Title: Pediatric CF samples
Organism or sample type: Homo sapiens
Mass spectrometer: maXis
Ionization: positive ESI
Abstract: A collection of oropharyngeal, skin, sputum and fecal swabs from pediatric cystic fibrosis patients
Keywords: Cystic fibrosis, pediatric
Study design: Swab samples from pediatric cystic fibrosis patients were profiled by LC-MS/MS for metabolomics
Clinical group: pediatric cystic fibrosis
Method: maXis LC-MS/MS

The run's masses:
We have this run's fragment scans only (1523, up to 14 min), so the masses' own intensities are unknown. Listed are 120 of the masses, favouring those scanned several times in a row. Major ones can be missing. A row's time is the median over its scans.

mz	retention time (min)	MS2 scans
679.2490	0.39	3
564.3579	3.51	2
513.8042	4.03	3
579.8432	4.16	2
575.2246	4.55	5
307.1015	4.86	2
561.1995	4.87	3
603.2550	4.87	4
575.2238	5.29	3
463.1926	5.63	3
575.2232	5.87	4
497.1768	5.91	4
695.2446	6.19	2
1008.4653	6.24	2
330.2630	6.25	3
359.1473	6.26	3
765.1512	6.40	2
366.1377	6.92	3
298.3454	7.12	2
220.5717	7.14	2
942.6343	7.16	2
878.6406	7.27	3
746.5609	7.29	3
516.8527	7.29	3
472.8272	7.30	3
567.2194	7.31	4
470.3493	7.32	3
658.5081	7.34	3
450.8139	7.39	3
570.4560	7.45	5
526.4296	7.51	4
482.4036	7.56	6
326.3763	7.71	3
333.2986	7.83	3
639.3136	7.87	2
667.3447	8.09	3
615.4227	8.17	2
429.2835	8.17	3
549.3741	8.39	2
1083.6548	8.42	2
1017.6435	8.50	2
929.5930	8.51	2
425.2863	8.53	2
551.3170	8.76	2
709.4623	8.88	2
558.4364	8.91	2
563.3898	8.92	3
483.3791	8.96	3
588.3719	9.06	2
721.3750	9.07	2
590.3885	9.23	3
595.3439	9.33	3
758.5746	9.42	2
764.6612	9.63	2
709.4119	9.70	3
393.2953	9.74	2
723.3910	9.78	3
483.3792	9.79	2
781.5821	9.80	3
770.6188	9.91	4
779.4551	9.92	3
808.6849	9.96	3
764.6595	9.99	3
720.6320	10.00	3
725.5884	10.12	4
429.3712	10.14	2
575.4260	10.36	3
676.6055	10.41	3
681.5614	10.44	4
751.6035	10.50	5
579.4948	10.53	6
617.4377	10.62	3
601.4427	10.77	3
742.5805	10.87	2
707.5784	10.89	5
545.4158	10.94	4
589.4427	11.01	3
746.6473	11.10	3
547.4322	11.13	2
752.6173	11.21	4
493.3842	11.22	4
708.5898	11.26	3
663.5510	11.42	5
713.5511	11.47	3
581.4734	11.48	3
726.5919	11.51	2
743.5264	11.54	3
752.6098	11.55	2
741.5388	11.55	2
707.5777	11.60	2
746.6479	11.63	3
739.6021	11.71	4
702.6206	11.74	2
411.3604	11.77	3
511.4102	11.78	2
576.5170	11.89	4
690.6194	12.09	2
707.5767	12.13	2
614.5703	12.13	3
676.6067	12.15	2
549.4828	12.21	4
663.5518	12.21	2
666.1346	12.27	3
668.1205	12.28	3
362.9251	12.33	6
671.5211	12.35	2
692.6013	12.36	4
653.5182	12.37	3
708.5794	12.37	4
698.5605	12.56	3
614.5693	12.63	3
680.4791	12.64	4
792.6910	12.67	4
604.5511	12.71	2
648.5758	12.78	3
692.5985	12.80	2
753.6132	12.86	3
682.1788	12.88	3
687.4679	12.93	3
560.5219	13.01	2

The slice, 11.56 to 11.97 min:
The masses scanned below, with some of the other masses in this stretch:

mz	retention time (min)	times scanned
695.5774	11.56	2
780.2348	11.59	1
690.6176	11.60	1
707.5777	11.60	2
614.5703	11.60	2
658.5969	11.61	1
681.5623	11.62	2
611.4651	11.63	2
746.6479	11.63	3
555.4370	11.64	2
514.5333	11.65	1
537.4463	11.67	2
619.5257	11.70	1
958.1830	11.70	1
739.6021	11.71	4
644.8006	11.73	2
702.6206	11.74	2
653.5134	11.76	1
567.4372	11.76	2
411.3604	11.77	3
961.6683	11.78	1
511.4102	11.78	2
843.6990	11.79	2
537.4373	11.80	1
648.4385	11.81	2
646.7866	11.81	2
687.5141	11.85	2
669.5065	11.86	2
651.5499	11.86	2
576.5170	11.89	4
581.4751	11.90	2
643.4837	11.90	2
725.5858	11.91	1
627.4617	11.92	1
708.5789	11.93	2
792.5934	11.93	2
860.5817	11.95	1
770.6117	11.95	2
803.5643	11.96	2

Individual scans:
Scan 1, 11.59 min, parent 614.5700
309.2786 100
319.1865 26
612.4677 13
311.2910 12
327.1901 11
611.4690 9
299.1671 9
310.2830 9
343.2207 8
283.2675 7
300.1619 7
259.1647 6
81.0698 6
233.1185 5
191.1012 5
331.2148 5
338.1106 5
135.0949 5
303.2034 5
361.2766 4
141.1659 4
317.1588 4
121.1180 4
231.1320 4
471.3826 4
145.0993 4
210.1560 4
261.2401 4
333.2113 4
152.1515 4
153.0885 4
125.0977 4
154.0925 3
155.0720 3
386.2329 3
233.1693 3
Ion formula probably C37H76NO5+.
Peak assignments: 309.2786 C20H37O2+; 81.0698 C6H9+

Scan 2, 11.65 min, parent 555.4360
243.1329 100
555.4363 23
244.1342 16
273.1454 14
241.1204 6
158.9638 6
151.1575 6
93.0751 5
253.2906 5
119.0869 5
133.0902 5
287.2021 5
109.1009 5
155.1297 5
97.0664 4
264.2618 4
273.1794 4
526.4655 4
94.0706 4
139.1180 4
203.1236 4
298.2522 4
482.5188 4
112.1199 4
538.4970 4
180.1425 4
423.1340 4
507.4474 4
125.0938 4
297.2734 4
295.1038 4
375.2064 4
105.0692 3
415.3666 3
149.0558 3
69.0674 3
Ion formula probably C31H59N2O6+.
Peak assignments: 555.4363 C31H59N2O6+ (precursor); 298.2522 C21H32N+; 273.1794 C13H25N2O4+; 243.1329 C11H19N2O4+; 241.1204 C16H17O2+; 109.1009 C8H13+

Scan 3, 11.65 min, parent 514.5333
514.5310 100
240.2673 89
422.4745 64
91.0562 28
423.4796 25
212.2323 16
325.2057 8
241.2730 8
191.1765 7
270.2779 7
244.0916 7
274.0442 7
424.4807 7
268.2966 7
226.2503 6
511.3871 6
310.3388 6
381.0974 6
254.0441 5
Ion formula probably C36H68N+. This scan alone may not settle the call.
Peak assignments: 514.5310 C36H68N+ (precursor); 240.2673 C16H34N+
Chance of each structure for C36H68N [M]+: benzyl-methyl-di(tetradecyl)azanium, CCCCCCCCCCCCCC[N+](C)(CCCCCCCCCCCCCC)Cc1ccccc1: 0.25; something else: 0.75

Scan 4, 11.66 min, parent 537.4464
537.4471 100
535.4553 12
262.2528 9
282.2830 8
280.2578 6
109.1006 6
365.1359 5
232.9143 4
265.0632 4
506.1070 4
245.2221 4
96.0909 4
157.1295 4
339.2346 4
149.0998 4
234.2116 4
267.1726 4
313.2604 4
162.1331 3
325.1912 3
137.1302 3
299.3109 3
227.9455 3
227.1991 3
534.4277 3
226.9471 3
Ion formula probably C31H62NaO5+. This ion alone may not settle the call.

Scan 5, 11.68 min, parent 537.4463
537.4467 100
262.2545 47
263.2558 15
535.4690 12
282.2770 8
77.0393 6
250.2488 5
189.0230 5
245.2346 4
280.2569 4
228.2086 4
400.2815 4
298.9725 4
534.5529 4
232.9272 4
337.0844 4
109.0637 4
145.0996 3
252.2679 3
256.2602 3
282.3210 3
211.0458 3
Ion formula C31H62NaO5+; adduct and structure open. This ion alone may not settle the call.

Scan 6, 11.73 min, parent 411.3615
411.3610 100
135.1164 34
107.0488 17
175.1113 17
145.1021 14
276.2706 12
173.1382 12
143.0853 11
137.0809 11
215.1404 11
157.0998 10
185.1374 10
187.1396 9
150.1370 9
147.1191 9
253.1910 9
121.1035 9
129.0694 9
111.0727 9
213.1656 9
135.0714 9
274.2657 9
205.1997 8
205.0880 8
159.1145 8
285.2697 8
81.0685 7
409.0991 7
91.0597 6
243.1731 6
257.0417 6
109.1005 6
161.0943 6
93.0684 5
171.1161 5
Ion formula probably C29H47O+.

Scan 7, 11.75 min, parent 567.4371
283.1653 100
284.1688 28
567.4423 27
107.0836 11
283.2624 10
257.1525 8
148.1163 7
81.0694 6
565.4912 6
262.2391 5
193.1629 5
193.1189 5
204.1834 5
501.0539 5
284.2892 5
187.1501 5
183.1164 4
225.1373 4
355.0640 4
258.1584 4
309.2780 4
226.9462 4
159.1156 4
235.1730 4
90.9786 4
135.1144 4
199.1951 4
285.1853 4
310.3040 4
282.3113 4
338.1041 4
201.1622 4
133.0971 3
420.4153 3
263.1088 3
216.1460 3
Ion formula probably C37H59O4+. This scan alone may not settle the call. Much of the strong signal is not assigned to this ion.

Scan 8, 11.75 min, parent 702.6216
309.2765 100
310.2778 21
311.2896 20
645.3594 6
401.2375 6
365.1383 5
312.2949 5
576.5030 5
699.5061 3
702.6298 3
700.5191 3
Ion formula probably C41H84NO7+.
Peak assignments: 702.6298 C41H84NO7+ (precursor); 309.2765 C20H37O2+

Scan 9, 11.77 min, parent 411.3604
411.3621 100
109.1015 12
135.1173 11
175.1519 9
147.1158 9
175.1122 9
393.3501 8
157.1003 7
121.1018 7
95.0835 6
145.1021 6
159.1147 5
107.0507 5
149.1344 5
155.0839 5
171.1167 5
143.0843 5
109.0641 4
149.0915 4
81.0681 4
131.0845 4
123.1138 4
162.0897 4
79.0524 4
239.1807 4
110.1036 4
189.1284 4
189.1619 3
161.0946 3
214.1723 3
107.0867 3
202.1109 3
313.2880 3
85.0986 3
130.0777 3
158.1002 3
Ion formula probably C29H47O+.

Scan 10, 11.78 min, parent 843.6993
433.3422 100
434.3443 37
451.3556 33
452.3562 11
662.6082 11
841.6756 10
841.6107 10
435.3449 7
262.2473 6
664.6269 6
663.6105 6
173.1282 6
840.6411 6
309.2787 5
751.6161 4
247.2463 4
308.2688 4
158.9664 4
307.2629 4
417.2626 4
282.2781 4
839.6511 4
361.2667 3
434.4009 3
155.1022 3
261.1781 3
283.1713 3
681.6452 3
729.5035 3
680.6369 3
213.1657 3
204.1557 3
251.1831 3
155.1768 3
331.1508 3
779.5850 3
Ion formula probably C58H92NaO2+.
Peak assignments: 433.3422 C29H46NaO+; 309.2787 C20H37O2+

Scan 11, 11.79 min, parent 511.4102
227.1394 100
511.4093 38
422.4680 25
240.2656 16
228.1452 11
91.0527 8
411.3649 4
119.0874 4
Candidate ion formulas, none certain: C29H55N2O5+, score 0.09.

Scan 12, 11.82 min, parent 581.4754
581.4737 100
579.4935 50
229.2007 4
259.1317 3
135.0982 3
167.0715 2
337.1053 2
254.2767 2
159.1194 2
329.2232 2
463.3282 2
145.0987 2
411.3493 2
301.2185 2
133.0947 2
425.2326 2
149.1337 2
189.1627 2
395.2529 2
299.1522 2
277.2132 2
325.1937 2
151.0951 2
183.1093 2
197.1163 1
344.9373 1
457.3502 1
Ion formula probably C33H66NaO6+. This ion alone may not settle the call.

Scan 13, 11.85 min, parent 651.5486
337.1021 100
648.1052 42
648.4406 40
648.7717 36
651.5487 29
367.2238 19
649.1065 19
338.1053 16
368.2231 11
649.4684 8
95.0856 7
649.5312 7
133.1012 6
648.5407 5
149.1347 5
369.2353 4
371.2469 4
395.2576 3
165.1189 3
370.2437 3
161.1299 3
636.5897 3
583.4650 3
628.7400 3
Fragments with one fitting formula: 133.1012 C10H13+, 95.0856 C7H11+.

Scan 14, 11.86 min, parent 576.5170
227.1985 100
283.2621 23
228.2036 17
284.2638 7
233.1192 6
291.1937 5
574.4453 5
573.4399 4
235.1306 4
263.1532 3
Ion formula probably C33H70NO6+. This scan alone may not settle the call.

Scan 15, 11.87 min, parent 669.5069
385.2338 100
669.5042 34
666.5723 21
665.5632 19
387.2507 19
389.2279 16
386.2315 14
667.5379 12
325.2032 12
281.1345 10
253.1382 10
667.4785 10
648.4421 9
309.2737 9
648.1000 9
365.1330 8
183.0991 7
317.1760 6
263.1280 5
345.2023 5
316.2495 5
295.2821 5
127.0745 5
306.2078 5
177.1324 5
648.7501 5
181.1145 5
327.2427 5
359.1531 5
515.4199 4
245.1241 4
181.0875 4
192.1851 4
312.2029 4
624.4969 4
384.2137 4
Ion formula probably C42H69O6+. This scan alone may not settle the call.

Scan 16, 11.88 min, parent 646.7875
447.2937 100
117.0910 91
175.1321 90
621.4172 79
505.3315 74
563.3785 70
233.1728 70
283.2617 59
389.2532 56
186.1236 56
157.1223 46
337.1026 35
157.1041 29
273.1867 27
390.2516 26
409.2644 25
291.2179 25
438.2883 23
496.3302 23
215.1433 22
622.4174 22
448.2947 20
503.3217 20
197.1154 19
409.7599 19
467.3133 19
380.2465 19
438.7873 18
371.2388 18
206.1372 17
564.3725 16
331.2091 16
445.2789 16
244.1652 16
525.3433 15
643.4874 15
Fragments with one fitting formula: 157.1223 C9H17O2+, 117.0910 C6H13O2+.

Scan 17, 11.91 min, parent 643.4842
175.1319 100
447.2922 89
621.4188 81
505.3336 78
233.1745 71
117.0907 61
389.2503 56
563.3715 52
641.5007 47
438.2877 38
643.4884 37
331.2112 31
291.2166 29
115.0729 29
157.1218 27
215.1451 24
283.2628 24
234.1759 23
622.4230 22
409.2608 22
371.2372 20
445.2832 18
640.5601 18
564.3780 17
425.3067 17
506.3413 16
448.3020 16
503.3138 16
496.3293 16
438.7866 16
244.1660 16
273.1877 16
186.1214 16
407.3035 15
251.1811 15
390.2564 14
Fragments with one fitting formula: 157.1218 C9H17O2+, 117.0907 C6H13O2+.

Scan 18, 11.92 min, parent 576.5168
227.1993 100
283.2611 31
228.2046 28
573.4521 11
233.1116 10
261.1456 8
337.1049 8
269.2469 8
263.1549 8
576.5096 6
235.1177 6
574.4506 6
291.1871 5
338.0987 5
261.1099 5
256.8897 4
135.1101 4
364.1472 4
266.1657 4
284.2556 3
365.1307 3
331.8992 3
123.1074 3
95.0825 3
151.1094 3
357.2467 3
Ion C33H70NO6+, likely [M+NH4]+ of C33H66O6; structure open. Likely class: Fatty Acyls. This scan alone may not settle the call.
Peak assignments: 283.2611 C18H35O2+; 269.2469 C17H33O2+; 235.1177 C10H19O6+; 227.1993 C14H27O2+
Chance of each structure for C33H66O6 [M+NH4]+: 2-[2-[2-(2-tridecoxyethoxy)ethoxy]ethoxy]ethyl dodecanoate, CCCCCCCCCCCCCOCCOCCOCCOCCOC(=O)CCCCCCCCCCC: 0.46; something else: 0.54

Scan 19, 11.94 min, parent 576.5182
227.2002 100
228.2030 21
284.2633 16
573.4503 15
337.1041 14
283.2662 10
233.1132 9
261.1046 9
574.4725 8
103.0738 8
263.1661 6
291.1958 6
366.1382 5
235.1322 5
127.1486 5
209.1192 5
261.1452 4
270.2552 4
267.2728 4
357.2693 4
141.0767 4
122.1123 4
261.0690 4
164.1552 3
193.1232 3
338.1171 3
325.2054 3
Ion C33H70NO6+, likely [M+NH4]+ of C33H66O6; structure open. Likely class: Fatty Acyls. This scan alone may not settle the call.
Peak assignments: 227.2002 C14H27O2+; 127.1486 C9H19+
Chance of each structure for C33H66O6 [M+NH4]+: 2-[2-[2-(2-tridecoxyethoxy)ethoxy]ethoxy]ethyl dodecanoate, CCCCCCCCCCCCCOCCOCCOCCOCCOC(=O)CCCCCCCCCCC: 0.46; something else: 0.54

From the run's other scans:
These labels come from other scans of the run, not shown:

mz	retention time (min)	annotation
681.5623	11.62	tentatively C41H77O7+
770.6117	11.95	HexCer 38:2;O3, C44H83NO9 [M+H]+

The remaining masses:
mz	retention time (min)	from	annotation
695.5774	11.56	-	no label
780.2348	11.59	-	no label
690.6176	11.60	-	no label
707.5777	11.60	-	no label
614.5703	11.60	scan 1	tentatively C37H76NO5+
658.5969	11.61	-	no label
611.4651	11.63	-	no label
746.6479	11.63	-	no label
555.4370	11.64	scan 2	tentatively C31H59N2O6+
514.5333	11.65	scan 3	tentatively C36H68N+
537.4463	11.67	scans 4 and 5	tentatively C31H62NaO5+
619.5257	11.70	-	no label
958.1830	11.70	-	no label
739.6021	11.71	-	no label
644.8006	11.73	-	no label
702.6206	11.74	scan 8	tentatively C41H84NO7+
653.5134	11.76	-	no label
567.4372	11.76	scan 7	tentatively C37H59O4+ (the spectrum may be mixed)
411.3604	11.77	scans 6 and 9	tentatively C29H47O+
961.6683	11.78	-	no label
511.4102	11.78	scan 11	no label
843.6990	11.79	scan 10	tentatively C58H92NaO2+
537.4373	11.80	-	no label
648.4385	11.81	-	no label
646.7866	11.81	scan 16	no label
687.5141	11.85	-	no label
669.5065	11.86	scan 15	tentatively C42H69O6+
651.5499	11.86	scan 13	no label
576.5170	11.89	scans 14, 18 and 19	probably C33H66O6 [M+NH4]+
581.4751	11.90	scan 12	tentatively C33H66NaO6+
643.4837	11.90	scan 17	no label
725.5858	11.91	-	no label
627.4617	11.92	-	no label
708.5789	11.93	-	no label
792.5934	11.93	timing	probably [M+Na]+ of the molecule that gives 770.6117 (HexCer 38:2;O3)
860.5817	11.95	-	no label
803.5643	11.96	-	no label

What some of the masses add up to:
- At 11.95 min, 2 masses probably come from one molecule, HexCer 38:2;O3 (C44H83NO9): 770.6117 [M+H]+ and 792.5934 [M+Na]+.